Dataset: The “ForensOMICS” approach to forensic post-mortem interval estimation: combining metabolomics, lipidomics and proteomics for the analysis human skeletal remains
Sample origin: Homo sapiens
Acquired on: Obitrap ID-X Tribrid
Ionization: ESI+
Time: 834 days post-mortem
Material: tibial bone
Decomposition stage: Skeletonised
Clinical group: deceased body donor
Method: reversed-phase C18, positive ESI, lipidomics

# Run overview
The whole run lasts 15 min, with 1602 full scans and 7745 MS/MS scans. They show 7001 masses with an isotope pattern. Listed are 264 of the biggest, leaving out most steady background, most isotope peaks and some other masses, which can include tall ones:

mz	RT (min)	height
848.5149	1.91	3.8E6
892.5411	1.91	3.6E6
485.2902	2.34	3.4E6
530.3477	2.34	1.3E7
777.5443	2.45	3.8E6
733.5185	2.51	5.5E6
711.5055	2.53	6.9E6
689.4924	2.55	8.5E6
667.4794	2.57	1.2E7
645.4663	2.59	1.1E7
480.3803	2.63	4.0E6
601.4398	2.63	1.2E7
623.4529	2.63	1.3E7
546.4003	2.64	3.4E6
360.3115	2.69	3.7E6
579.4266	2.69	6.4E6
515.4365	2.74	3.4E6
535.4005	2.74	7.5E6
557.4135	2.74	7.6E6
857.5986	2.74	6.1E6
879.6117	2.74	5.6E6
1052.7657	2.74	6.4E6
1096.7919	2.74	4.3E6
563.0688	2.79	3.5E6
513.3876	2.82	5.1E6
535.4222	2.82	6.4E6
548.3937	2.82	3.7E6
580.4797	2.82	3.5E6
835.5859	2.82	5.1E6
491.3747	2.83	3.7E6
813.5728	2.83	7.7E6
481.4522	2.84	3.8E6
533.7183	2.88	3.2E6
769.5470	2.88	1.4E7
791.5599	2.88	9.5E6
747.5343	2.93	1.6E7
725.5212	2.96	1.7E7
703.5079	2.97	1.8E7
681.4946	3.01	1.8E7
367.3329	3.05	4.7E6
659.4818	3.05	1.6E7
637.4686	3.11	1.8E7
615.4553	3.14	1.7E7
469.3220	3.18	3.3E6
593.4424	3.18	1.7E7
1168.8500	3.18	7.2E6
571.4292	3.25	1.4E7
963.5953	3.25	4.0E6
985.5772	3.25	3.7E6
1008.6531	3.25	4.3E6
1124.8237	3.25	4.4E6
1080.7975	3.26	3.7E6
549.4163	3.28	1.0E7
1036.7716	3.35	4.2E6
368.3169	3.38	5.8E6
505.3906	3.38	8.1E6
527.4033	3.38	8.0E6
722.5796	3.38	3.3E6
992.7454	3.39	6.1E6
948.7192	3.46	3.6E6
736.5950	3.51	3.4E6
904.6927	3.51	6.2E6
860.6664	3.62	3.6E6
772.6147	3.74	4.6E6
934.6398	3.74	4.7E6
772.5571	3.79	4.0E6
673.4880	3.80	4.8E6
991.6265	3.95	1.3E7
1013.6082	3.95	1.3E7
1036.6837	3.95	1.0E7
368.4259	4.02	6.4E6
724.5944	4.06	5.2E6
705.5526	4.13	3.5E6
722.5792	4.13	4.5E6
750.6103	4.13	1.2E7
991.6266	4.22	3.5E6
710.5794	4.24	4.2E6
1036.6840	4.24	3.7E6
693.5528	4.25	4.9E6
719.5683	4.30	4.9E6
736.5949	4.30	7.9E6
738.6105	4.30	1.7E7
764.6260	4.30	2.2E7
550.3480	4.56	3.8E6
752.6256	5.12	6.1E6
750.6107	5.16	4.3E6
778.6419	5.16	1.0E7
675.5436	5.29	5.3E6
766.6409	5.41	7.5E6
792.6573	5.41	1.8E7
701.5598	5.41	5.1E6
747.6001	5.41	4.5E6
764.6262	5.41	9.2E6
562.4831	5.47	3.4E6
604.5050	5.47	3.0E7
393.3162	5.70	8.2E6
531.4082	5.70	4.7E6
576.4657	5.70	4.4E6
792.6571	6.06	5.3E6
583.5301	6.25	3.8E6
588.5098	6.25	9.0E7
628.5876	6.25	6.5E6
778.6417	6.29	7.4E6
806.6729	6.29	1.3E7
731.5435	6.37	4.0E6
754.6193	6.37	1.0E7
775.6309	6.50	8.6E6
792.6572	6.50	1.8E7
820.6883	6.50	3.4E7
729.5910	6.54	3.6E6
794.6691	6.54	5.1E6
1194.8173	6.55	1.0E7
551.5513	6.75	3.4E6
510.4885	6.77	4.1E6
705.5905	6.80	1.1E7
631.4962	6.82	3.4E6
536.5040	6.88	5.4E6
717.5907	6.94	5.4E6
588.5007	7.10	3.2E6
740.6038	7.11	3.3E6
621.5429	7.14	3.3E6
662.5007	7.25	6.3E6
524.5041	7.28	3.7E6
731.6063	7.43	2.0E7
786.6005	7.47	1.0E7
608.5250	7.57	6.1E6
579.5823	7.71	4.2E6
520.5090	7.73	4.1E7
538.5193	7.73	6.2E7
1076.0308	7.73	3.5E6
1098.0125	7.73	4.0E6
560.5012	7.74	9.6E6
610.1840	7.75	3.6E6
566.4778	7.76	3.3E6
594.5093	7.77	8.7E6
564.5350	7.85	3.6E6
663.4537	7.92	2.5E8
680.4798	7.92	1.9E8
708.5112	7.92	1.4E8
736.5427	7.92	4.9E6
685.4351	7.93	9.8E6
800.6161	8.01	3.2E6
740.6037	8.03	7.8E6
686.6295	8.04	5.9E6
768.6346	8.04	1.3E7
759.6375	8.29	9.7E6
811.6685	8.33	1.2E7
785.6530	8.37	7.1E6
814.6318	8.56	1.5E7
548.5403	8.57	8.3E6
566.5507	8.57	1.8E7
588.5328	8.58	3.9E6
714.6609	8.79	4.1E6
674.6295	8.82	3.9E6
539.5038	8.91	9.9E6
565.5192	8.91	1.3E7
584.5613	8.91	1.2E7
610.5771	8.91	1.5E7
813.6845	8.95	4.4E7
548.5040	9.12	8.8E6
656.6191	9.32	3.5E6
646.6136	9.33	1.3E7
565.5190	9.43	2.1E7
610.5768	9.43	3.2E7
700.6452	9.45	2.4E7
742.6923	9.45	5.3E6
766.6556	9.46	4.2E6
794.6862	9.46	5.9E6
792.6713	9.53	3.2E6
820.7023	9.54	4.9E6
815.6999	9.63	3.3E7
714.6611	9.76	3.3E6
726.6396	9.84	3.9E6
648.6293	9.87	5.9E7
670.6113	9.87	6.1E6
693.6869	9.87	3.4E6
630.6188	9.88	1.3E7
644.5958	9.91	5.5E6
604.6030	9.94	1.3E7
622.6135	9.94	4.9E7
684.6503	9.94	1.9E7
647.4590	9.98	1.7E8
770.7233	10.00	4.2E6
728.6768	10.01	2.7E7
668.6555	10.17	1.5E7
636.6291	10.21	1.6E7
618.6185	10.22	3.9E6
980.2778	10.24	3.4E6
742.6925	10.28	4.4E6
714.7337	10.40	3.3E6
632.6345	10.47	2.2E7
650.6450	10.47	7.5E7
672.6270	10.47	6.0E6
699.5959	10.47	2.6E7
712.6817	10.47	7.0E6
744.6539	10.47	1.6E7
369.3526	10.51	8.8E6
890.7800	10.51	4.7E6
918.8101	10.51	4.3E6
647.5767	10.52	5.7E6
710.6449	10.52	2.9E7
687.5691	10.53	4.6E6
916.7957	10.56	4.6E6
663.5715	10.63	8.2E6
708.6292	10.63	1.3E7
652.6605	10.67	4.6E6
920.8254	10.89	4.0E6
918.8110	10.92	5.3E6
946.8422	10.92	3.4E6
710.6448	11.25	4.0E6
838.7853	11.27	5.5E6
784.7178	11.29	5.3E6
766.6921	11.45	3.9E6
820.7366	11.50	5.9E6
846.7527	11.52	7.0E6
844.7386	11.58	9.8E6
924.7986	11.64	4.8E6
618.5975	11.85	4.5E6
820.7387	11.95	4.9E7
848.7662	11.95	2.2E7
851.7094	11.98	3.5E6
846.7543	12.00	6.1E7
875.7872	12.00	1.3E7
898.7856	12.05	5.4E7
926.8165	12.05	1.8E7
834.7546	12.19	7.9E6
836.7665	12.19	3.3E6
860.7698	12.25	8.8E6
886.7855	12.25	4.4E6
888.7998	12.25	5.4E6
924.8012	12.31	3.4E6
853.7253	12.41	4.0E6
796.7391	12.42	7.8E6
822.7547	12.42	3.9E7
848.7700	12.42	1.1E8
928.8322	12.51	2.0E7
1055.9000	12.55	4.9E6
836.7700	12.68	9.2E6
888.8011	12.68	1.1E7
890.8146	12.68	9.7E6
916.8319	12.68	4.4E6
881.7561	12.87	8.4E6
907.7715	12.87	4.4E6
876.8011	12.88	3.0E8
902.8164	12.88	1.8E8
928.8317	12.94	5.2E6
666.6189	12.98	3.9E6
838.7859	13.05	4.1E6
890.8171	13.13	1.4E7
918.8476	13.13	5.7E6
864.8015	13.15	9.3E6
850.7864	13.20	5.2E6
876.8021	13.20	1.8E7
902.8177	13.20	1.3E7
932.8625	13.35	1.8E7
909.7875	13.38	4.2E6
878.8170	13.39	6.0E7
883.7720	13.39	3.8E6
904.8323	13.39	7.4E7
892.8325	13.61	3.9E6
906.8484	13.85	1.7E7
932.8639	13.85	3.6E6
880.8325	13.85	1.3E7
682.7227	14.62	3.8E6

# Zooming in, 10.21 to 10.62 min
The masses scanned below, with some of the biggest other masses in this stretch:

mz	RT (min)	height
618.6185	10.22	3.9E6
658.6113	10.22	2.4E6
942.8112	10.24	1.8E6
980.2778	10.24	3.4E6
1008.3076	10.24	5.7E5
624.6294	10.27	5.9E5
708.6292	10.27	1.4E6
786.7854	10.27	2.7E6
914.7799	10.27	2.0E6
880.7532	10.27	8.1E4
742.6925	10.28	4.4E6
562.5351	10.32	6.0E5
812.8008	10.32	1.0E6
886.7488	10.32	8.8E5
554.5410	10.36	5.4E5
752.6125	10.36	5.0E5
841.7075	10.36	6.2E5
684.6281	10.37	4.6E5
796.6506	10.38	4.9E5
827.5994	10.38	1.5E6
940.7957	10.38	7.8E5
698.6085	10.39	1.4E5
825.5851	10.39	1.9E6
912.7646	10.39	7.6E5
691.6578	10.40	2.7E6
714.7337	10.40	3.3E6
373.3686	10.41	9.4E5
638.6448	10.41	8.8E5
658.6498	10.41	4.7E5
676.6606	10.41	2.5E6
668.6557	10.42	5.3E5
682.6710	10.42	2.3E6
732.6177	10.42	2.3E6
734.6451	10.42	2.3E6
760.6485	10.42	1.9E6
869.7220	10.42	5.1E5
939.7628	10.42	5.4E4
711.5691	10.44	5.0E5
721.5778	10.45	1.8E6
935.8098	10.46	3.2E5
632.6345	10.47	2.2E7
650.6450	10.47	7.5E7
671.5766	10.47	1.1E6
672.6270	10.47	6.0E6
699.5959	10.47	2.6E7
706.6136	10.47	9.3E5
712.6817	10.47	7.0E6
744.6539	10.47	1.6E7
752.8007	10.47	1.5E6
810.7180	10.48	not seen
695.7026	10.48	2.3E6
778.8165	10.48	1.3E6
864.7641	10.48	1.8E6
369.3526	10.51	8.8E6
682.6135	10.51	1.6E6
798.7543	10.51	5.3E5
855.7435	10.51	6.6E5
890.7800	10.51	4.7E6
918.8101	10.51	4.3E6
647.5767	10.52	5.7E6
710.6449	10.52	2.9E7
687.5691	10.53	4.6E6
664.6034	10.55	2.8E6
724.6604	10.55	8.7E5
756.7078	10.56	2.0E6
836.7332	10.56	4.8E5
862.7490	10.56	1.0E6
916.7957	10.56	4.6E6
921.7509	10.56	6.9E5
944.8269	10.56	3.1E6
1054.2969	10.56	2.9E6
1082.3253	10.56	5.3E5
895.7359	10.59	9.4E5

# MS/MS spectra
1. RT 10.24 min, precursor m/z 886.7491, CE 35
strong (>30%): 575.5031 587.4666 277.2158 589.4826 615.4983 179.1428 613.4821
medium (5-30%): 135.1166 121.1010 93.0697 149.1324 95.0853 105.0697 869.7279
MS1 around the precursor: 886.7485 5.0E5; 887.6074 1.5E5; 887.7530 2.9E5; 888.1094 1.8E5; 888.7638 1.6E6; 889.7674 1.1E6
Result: Best ion formula, uncertain: C55H100NO7+.
Annotated peaks: m/z 93.0697 C7H9+ | m/z 95.0853 C7H11+ | m/z 105.0697 C8H9+ | m/z 121.1010 C9H13+ | m/z 135.1166 C10H15+ | m/z 149.1324 C11H17+ | m/z 179.1428 C12H19O+ | m/z 277.2158 C18H29O2+ | m/z 575.5031 C37H67O4+ | m/z 587.4666 C37H63O5+ | m/z 589.4826 C37H65O5+ | m/z 613.4821 C39H65O5+ | m/z 615.4983 C39H67O5+

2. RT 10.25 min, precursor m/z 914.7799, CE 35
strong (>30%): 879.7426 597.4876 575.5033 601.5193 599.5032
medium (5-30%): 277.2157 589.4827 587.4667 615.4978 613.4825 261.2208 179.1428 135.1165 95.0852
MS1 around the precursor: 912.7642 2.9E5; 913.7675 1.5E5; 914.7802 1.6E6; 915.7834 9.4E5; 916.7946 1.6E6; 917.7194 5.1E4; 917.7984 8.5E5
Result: C57H104NO7+; most likely C57H100O7 as [M+NH4]+. No structure assigned. Likely class: Glycerolipids.
Annotated peaks: m/z 95.0852 C7H11+ | m/z 135.1165 C10H15+ | m/z 179.1428 C12H19O+ | m/z 261.2208 C18H29O+ | m/z 277.2157 C18H29O2+ | m/z 575.5033 C37H67O4+ | m/z 587.4667 C37H63O5+ | m/z 589.4827 C37H65O5+ | m/z 597.4876 C39H65O4+ | m/z 599.5032 C39H67O4+ | m/z 601.5193 C39H69O4+ | m/z 613.4825 C39H65O5+ | m/z 615.4978 C39H67O5+ | m/z 879.7426 C57H99O6+ loss of H2O + NH3

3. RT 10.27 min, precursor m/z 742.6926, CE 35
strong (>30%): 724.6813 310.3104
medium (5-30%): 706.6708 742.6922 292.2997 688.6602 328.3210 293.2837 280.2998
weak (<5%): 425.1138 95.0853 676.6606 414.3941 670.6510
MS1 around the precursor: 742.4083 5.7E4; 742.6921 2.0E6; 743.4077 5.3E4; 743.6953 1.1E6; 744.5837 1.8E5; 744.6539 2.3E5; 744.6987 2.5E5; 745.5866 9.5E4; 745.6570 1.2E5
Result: Formula only (level 4): C45H91NO6, [M+H]+.
Annotated peaks: m/z 280.2998 C19H38N+ | m/z 292.2997 C20H38N+ | m/z 293.2837 C20H37O+ | m/z 310.3104 C20H40NO+ | m/z 328.3210 C20H42NO2+ | m/z 688.6602 C45H86NO3+ loss of 3 H2O | m/z 706.6708 C45H88NO4+ loss of 2 H2O | m/z 724.6813 C45H90NO5+ loss of H2O | m/z 742.6922 precursor

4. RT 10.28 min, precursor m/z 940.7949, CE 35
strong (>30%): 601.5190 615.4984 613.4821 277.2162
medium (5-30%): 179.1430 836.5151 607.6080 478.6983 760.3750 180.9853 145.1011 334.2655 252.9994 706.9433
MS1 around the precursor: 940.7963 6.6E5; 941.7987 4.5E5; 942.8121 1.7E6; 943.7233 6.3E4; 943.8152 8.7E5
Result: C59H106NO7+; most likely C59H102O7 as [M+NH4]+. No structure assigned. A better scan would help confirm this.
Annotated peaks: m/z 145.1011 C11H13+ | m/z 179.1430 C12H19O+ | m/z 277.2162 C18H29O2+ | m/z 601.5190 C39H69O4+ | m/z 613.4821 C39H65O5+ | m/z 615.4984 C39H67O5+

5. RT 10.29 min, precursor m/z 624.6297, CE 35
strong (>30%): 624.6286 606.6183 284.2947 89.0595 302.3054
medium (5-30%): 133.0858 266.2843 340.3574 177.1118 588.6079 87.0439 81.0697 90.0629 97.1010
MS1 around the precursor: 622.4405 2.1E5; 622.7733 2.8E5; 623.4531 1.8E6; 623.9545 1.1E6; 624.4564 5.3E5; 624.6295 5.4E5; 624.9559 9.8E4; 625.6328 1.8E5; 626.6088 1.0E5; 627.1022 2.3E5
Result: C40H82NO3+; most likely C40H81NO3 as [M+H]+. No structure assigned.
Annotated peaks: m/z 81.0697 C6H9+ | m/z 87.0439 C4H7O2+ | m/z 97.1010 C7H13+ | m/z 266.2843 C18H36N+ | m/z 284.2947 C18H38NO+ | m/z 302.3054 C18H40NO2+ | m/z 340.3574 C22H46NO+ | m/z 588.6079 C40H78NO+ loss of 2 H2O | m/z 606.6183 C40H80NO2+ loss of H2O | m/z 624.6286 precursor

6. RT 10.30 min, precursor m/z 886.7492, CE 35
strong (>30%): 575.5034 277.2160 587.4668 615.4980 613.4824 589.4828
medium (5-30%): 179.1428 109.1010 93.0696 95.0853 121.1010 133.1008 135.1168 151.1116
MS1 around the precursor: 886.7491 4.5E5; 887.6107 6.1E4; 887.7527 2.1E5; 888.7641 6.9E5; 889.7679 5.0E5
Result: Best ion formula, uncertain: C55H100NO7+.
Annotated peaks: m/z 93.0696 C7H9+ | m/z 95.0853 C7H11+ | m/z 109.1010 C8H13+ | m/z 121.1010 C9H13+ | m/z 135.1168 C10H15+ | m/z 151.1116 C10H15O+ | m/z 179.1428 C12H19O+ | m/z 277.2160 C18H29O2+ | m/z 575.5034 C37H67O4+ | m/z 587.4668 C37H63O5+ | m/z 589.4828 C37H65O5+ | m/z 613.4824 C39H65O5+ | m/z 615.4980 C39H67O5+

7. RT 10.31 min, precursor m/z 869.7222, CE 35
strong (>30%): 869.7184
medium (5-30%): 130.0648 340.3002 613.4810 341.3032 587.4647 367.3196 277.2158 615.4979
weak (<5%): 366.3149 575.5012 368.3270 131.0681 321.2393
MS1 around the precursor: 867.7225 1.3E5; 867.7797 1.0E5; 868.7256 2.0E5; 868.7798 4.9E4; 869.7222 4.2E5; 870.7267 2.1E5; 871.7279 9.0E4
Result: Best ion formula, uncertain: C55H97O7+. Likely class: Glycerolipids. A better scan would help confirm this.
Annotated peaks: m/z 277.2158 C18H29O2+ | m/z 341.3032 C21H41O3+ | m/z 367.3196 C23H43O3+ | m/z 575.5012 C37H67O4+ | m/z 587.4647 C37H63O5+ | m/z 613.4810 C39H65O5+ | m/z 615.4979 C39H67O5+ | m/z 869.7184 precursor

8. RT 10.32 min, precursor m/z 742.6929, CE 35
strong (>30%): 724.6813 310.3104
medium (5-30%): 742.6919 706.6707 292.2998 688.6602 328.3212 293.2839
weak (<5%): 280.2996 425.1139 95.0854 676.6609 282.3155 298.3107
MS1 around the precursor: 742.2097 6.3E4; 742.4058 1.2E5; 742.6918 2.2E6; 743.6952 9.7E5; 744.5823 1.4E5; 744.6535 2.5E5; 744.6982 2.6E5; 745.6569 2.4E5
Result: Ion C45H92NO6+; neutral C45H91NO6, RDBE 1; structure open.
Annotated peaks: m/z 280.2996 C19H38N+ | m/z 292.2998 C20H38N+ | m/z 293.2839 C20H37O+ | m/z 310.3104 C20H40NO+ | m/z 328.3212 C20H42NO2+ | m/z 688.6602 C45H86NO3+ loss of 3 H2O | m/z 706.6707 C45H88NO4+ loss of 2 H2O | m/z 724.6813 C45H90NO5+ loss of H2O | m/z 742.6919 precursor

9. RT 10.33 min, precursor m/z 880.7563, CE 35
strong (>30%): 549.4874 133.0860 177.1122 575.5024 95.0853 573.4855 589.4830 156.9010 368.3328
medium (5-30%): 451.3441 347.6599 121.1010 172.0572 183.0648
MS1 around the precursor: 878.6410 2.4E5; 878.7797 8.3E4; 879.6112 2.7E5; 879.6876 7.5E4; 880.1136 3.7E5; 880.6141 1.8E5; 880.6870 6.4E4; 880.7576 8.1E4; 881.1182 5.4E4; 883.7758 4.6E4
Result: Fragments with one fitting formula: 121.1010 C9H13+, 95.0853 C7H11+. No confident formula. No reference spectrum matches. The spectrum may be mixed.

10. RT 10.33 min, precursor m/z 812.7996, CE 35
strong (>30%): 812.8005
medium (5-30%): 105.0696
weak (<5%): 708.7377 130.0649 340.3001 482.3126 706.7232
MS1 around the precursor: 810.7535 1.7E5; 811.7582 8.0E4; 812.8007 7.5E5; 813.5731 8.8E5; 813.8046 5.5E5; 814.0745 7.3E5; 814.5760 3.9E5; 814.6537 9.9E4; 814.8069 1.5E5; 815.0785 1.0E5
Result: Fragments with one fitting formula: 130.0649 C9H8N+, 105.0696 C8H9+. No confident formula. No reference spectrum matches.

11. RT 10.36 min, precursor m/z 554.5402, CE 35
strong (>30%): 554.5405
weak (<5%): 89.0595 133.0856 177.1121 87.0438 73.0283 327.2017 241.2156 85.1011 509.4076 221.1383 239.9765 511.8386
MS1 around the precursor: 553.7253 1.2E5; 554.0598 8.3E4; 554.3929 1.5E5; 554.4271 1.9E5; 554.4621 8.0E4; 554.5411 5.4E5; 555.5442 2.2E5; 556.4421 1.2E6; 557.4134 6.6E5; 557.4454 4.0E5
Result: Fragments with one fitting formula: 89.0595 C4H9O2+, 87.0438 C4H7O2+, 85.1011 C6H13+, 73.0283 C3H5O2+. Commonly read as 89.0595 (polyethylene glycol unit), though other structures fit. No confident formula. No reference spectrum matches.

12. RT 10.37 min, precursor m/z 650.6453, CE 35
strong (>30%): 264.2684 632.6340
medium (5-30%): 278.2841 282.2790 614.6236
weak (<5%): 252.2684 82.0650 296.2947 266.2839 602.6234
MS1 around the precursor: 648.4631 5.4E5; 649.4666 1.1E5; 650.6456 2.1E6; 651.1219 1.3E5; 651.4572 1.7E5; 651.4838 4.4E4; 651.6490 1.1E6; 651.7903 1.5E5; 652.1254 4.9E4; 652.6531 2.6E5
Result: Fragments are those of a ceramide. Mass fits Cer 18:1;O2/24:0, C42H83NO3, as [M+H]+.
Annotated peaks: m/z 82.0650 C5H8N+ | m/z 252.2684 C17H34N+ | m/z 264.2684 C18H34N+ | m/z 278.2841 C19H36N+ | m/z 282.2790 C18H36NO+ | m/z 614.6236 C42H80NO+ loss of 2 H2O | m/z 632.6340 C42H82NO2+ loss of H2O

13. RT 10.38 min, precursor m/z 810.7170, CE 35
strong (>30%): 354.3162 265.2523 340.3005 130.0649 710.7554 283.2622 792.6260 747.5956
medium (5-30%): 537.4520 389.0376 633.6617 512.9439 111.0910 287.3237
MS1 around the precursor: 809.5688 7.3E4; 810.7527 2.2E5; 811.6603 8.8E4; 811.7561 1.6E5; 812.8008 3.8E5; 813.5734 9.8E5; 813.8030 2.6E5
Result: Ion formula C49H96NO7+; adduct and structure open. A better scan would help confirm this.
Annotated peaks: m/z 265.2523 C18H33O+ | m/z 283.2622 C18H35O2+ | m/z 340.3005 C24H38N+ | m/z 354.3162 C25H40N+ | m/z 537.4520 C33H61O5+

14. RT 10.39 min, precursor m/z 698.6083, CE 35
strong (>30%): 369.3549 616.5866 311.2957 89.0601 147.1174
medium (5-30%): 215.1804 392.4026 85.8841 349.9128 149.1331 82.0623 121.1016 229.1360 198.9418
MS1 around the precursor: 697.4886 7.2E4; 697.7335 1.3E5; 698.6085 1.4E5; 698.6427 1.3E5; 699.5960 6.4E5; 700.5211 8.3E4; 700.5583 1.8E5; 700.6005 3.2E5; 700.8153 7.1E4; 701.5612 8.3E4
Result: Best ion formula, uncertain: C45H80NO4+. A better scan would help confirm this.

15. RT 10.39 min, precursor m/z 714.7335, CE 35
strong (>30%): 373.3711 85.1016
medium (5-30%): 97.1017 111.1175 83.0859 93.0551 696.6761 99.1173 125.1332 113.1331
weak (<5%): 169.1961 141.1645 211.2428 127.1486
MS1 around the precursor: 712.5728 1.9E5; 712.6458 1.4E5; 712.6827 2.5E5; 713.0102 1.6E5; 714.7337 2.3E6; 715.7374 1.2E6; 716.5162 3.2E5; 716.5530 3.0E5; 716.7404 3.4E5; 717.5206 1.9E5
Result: Fragments with one fitting formula: 99.1173 C7H15+, 97.1017 C7H13+, 93.0551 C3H9O3+, 85.1016 C6H13+, 83.0859 C6H11+. No confident formula. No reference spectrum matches.

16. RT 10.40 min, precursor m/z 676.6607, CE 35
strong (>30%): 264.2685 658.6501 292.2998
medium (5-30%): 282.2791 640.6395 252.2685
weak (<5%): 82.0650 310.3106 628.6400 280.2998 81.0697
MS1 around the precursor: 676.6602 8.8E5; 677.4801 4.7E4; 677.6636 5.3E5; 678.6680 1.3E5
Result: Fragments are those of a ceramide. Mass fits Cer 44:2;O2, C44H85NO3, as [M+H]+.
Annotated peaks: m/z 82.0650 C5H8N+ | m/z 252.2685 C17H34N+ | m/z 264.2685 C18H34N+ | m/z 282.2791 C18H36NO+ | m/z 292.2998 C20H38N+ | m/z 640.6395 C44H82NO+ loss of 2 H2O | m/z 658.6501 C44H84NO2+ loss of H2O

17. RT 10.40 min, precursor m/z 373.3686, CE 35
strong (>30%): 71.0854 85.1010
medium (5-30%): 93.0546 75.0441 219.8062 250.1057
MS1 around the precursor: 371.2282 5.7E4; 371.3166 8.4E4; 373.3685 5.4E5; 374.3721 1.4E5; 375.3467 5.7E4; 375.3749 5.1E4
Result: C23H49O3+; most likely C23H48O3 as [M+H]+. No structure assigned.
Annotated peaks: m/z 71.0854 C5H11+ | m/z 75.0441 C3H7O2+ | m/z 85.1010 C6H13+ | m/z 93.0546 C3H9O3+

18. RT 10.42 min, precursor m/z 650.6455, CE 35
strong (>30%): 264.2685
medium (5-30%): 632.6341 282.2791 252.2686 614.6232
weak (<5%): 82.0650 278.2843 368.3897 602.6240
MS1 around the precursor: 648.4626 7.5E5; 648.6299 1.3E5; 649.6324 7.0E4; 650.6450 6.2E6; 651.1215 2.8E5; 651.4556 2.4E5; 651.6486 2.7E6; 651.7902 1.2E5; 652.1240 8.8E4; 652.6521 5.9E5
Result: Lipid: Cer 18:1;O2/24:0 (C42H83NO3, [M+H]+). Double-bond positions are not determined.
Annotated peaks: m/z 252.2686 C17H34N+ | m/z 264.2685 C18H34N+ | m/z 282.2791 C18H36NO+ | m/z 614.6232 C42H80NO+ loss of 2 H2O | m/z 632.6341 C42H82NO2+ loss of H2O

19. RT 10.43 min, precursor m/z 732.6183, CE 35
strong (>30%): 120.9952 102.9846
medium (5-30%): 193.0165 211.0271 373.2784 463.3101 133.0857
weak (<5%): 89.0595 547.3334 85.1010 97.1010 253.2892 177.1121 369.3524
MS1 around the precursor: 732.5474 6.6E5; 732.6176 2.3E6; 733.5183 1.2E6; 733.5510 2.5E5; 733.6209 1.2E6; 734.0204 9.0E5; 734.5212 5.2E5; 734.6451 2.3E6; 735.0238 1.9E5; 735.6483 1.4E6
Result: Best ion formula, uncertain: C42H86NO6S+.
Structure candidates for C42H82O6S [M+NH4]+, most likely first: 0.24 octadecyl 3-(3-octadecoxy-3-oxopropyl)sulfonylpropanoate, CCCCCCCCCCCCCCCCCCOC(=O)CCS(=O)(=O)CCC(=O)OCCCCCCCCCCCCCCCCCC | 0.76 none of these
Annotated peaks: m/z 85.1010 C6H13+ | m/z 102.9846 C3H3O2S+ | m/z 120.9952 C3H5O3S+ | m/z 193.0165 C6H9O5S+ | m/z 211.0271 C6H11O6S+ | m/z 463.3101 C24H47O6S+

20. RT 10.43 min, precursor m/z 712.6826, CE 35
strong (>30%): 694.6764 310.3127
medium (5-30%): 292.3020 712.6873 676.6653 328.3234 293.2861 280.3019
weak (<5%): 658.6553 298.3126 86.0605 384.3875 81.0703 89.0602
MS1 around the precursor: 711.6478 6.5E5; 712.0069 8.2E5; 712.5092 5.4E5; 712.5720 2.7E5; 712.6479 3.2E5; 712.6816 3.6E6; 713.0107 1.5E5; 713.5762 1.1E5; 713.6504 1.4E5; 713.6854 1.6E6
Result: Ion formula C44H90NO5+; adduct and structure open. A better scan would help confirm this.

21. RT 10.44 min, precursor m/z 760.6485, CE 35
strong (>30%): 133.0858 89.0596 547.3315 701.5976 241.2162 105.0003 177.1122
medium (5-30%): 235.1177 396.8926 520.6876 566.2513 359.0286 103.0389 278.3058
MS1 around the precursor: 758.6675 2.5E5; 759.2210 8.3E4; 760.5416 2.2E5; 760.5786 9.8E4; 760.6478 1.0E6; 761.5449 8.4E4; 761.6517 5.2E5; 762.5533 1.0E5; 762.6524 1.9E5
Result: Fragments with one fitting formula: 103.0389 C4H7O3+, 89.0596 C4H9O2+. Commonly read as 89.0596 (polyethylene glycol unit), though other structures fit. No confident formula. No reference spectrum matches.

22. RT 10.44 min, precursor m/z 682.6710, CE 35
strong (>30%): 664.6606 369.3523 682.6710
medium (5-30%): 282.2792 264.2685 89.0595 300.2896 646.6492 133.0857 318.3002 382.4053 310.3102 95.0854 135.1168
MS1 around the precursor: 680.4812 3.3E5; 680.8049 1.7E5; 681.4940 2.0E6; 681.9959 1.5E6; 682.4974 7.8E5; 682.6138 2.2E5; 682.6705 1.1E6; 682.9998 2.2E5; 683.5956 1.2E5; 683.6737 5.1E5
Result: C43H88NO4+; most likely C43H87NO4 as [M+H]+. No structure assigned. The spectrum may be mixed.
Annotated peaks: m/z 95.0854 C7H11+ | m/z 135.1168 C10H15+ | m/z 264.2685 C18H34N+ | m/z 282.2792 C18H36NO+ | m/z 300.2896 C18H38NO2+ | m/z 310.3102 C20H40NO+ | m/z 318.3002 C18H40NO3+ | m/z 369.3523 C27H45+ | m/z 382.4053 C25H52NO+ | m/z 646.6492 C43H84NO2+ loss of 2 H2O | m/z 664.6606 C43H86NO3+ loss of H2O | m/z 682.6710 precursor

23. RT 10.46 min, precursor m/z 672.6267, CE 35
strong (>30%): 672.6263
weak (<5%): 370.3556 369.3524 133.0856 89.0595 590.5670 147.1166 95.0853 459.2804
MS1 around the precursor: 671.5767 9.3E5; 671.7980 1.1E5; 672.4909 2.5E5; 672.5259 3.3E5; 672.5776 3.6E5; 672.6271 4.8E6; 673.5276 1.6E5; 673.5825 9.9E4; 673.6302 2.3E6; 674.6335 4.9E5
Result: Appears at about the same time as scan 12, and together they fit one molecule, C42H83NO3, as [M+H]+ there and [M+Na]+ here. A weak lead: Cer 42:1;O2, C42H83NO3, [M+Na]+. This ion alone may not settle the call.
Annotated peaks: m/z 95.0853 C7H11+ | m/z 147.1166 C11H15+ | m/z 369.3524 C27H45+ | m/z 672.6263 precursor

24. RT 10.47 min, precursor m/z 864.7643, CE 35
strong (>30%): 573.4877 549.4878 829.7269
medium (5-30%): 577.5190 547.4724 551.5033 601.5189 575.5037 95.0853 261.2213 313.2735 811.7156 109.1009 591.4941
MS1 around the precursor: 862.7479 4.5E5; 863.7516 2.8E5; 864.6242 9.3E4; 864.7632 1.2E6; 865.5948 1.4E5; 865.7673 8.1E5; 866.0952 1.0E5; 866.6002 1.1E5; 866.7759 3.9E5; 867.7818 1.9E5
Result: Ion formula C53H102NO7+; adduct and structure open.
Annotated peaks: m/z 95.0853 C7H11+ | m/z 109.1009 C8H13+ | m/z 261.2213 C18H29O+ | m/z 313.2735 C19H37O3+ | m/z 547.4724 C35H63O4+ | m/z 549.4878 C35H65O4+ | m/z 551.5033 C35H67O4+ | m/z 575.5037 C37H67O4+ | m/z 577.5190 C37H69O4+ | m/z 811.7156 C53H95O5+ loss of 2 H2O + NH3 | m/z 829.7269 C53H97O6+ loss of H2O + NH3

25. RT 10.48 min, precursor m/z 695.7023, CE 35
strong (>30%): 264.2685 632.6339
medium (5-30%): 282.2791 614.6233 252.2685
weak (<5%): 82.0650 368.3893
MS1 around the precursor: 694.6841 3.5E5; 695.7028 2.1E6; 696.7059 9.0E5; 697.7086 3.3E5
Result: C44H91N2O3+; most likely C44H87NO3 as [M+NH4]+. No structure assigned.
Annotated peaks: m/z 252.2685 C17H34N+ | m/z 264.2685 C18H34N+ | m/z 282.2791 C18H36NO+ | m/z 614.6233 C42H80NO+ | m/z 632.6339 C42H82NO2+

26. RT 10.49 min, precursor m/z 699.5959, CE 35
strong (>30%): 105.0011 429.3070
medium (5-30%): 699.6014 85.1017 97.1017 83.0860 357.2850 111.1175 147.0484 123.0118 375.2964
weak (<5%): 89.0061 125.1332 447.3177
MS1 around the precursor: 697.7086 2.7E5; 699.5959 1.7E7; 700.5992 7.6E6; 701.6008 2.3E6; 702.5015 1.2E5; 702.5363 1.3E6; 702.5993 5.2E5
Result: Fragments with one fitting formula: 97.1017 C7H13+, 85.1017 C6H13+, 83.0860 C6H11+. No confident formula. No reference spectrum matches.

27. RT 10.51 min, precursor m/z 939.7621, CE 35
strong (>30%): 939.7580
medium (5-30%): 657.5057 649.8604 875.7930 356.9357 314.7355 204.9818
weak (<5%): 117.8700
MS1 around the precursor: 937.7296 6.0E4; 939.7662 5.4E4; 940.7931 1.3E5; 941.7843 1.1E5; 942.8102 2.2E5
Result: Best ion formula, uncertain: C57H104NaO8+. A better scan would help confirm this.

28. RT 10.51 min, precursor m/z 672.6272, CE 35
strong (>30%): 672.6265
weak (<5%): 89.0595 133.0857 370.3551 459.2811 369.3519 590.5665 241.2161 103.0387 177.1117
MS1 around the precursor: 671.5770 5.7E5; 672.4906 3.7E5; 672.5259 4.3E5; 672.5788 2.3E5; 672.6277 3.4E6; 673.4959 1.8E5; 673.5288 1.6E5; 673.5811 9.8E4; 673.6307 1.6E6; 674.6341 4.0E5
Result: Comes out with scan 12, and together they fit one molecule, C42H83NO3, as [M+H]+ there and [M+Na]+ here. [M+Na]+ of Cer 42:1;O2, C42H83NO3. This ion alone may not settle the call.
Annotated peaks: m/z 103.0387 C4H7O3+ | m/z 241.2161 C15H29O2+ | m/z 369.3519 C27H45+ | m/z 672.6265 precursor

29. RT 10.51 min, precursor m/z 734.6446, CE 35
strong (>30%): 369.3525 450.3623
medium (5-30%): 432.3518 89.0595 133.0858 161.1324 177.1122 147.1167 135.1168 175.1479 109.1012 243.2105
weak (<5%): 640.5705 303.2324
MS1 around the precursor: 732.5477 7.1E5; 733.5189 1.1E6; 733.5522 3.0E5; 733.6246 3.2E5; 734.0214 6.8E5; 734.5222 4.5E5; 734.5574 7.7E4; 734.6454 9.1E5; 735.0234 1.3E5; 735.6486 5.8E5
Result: C49H84NO3+; most likely C49H80O3 as [M+NH4]+. No structure assigned. The spectrum may be mixed.
Structure candidates for C49H80O3 [M+NH4]+, most likely first: 0.36 CCCCCc1oc(C=CCCCCCCCCC(=O)OC2CCC3(C)C(=CCC4C3CCC3(C)C(C(C)CCCC(C)C)CCC43)C2)c(C)c1C | 0.64 none of these
Annotated peaks: m/z 109.1012 C8H13+ | m/z 135.1168 C10H15+ | m/z 147.1167 C11H15+ | m/z 161.1324 C12H17+ | m/z 175.1479 C13H19+ | m/z 243.2105 C18H27+ | m/z 303.2324 C20H31O2+ | m/z 369.3525 C27H45+

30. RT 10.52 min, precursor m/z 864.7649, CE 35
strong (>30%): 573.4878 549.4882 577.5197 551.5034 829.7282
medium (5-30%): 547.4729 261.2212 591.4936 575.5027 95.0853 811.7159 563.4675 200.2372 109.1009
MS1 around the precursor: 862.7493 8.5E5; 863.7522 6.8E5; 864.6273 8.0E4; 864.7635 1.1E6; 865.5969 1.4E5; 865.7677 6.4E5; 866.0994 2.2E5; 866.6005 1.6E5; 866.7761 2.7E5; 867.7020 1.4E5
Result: Ion formula C53H102NO7+; adduct and structure open.
Annotated peaks: m/z 95.0853 C7H11+ | m/z 109.1009 C8H13+ | m/z 200.2372 C13H30N+ | m/z 261.2212 C18H29O+ | m/z 547.4729 C35H63O4+ | m/z 549.4882 C35H65O4+ | m/z 551.5034 C35H67O4+ | m/z 563.4675 C35H63O5+ | m/z 575.5027 C37H67O4+ | m/z 577.5197 C37H69O4+ | m/z 811.7159 C53H95O5+ loss of 2 H2O + NH3 | m/z 829.7282 C53H97O6+ loss of H2O + NH3

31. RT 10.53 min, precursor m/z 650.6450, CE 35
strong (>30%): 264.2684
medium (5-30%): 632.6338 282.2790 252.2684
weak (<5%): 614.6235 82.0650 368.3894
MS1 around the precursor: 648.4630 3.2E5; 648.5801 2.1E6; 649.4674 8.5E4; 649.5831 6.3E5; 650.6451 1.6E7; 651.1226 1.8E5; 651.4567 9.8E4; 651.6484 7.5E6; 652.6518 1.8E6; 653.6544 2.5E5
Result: Level 3: Cer 18:1;O2/24:0 | C42H83NO3 | [M+H]+. Double-bond positions are not determined.
Annotated peaks: m/z 252.2684 C17H34N+ | m/z 264.2684 C18H34N+ | m/z 282.2790 C18H36NO+ | m/z 614.6235 C42H80NO+ loss of 2 H2O | m/z 632.6338 C42H82NO2+ loss of H2O

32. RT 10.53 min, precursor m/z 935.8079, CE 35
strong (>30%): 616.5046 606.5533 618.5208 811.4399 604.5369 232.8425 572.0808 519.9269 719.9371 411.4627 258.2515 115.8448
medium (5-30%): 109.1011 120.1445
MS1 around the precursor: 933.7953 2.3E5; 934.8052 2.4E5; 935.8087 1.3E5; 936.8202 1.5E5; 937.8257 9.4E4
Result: Best ion formula, uncertain: C61H107O6+. A better scan would help confirm this.

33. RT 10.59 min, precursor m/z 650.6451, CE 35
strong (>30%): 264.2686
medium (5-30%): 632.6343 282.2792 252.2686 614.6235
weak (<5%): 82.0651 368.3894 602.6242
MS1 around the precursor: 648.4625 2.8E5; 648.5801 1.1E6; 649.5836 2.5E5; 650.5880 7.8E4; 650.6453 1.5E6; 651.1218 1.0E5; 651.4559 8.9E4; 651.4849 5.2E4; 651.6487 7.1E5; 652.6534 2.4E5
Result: The fragments point to ceramide: Cer 18:1;O2/24:0, C42H83NO3, [M+H]+. Double-bond positions are not determined.
Annotated peaks: m/z 252.2686 C17H34N+ | m/z 264.2686 C18H34N+ | m/z 282.2792 C18H36NO+ | m/z 614.6235 C42H80NO+ loss of 2 H2O | m/z 632.6343 C42H82NO2+ loss of H2O

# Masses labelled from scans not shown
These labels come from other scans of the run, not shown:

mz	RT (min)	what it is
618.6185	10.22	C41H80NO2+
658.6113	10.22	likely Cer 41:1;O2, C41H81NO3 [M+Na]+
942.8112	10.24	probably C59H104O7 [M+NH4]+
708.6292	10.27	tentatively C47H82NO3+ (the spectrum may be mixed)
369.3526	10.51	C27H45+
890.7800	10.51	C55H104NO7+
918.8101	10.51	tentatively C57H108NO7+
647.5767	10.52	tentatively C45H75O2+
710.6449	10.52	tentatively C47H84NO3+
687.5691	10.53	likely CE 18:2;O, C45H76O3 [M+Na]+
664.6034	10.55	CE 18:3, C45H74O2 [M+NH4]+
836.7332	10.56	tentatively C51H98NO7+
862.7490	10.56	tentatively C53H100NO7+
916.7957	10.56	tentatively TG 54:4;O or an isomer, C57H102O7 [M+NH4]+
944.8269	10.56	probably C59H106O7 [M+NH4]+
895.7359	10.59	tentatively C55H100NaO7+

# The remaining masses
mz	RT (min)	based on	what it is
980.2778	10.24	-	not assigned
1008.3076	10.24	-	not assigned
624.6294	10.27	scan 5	probably C40H81NO3 [M+H]+
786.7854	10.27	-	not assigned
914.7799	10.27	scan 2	probably C57H100O7 [M+NH4]+
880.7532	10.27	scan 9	not assigned
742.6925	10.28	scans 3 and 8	probably C45H91NO6 [M+H]+
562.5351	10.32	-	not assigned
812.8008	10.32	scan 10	not assigned
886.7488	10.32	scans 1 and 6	tentatively C55H100NO7+
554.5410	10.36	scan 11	not assigned
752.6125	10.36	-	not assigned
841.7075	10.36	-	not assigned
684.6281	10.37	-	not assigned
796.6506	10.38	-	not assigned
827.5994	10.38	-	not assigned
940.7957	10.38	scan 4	probably C59H102O7 [M+NH4]+
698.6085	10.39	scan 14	tentatively C45H80NO4+
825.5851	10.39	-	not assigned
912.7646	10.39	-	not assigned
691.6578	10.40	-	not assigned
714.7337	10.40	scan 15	not assigned
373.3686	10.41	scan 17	probably C23H48O3 [M+H]+
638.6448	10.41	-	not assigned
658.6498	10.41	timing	probably [M+H-H2O]+ of the molecule that gives 676.6606 (Cer 44:2;O2)
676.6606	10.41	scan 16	Cer 44:2;O2, C44H85NO3 [M+H]+
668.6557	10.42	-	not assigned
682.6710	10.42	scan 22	probably C43H87NO4 [M+H]+ (the spectrum may be mixed)
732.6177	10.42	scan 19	tentatively C42H86NO6S+
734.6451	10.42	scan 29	probably C49H80O3 [M+NH4]+ (the spectrum may be mixed)
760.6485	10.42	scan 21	not assigned
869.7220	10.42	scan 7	tentatively C55H97O7+
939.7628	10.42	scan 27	tentatively C57H104NaO8+
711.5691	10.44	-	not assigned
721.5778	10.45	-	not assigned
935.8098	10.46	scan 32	tentatively C61H107O6+
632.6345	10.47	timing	probably [M+H-H2O]+ of the molecule that gives 650.6450 (Cer 18:1;O2/24:0)
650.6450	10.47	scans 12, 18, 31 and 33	Cer 18:1;O2/24:0, C42H83NO3 [M+H]+
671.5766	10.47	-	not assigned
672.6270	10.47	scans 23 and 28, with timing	probably [M+Na]+ of the molecule that gives 650.6450 (Cer 18:1;O2/24:0)
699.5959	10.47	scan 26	not assigned
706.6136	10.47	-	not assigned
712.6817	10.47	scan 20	probably C44H90NO5+
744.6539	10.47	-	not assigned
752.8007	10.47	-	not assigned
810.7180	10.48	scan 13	probably C49H96NO7+ (not in the survey scan, so doubtful)
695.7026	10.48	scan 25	probably C44H87NO3 [M+NH4]+
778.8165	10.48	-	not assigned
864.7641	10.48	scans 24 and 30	C53H102NO7+
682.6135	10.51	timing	probably [M+NH4]+ of the molecule that gives 687.5691 (likely CE 18:2;O)
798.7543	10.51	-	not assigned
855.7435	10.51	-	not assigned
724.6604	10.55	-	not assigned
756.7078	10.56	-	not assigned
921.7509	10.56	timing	probably [M+Na]+ of the molecule that gives 916.7957 (tentatively TG 54:4;O or an isomer)
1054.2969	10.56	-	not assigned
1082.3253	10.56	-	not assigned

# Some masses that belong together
- At 10.41 min, 2 masses probably come from one molecule, Cer 44:2;O2 (C44H85NO3): 676.6606 [M+H]+ and 658.6498 [M+H-H2O]+.
- At 10.47 min, 3 masses probably come from one molecule, Cer 18:1;O2/24:0 (C42H83NO3): 650.6450 [M+H]+, 672.6270 [M+Na]+ and 632.6345 [M+H-H2O]+.
- At 10.53 min, 2 masses probably come from one molecule, likely CE 18:2;O (C45H76O3): 687.5691 [M+Na]+ and 682.6135 [M+NH4]+.
- At 10.56 min, 2 masses probably come from one molecule, tentatively TG 54:4;O or an isomer (C57H102O7): 916.7957 [M+NH4]+ and 921.7509 [M+Na]+.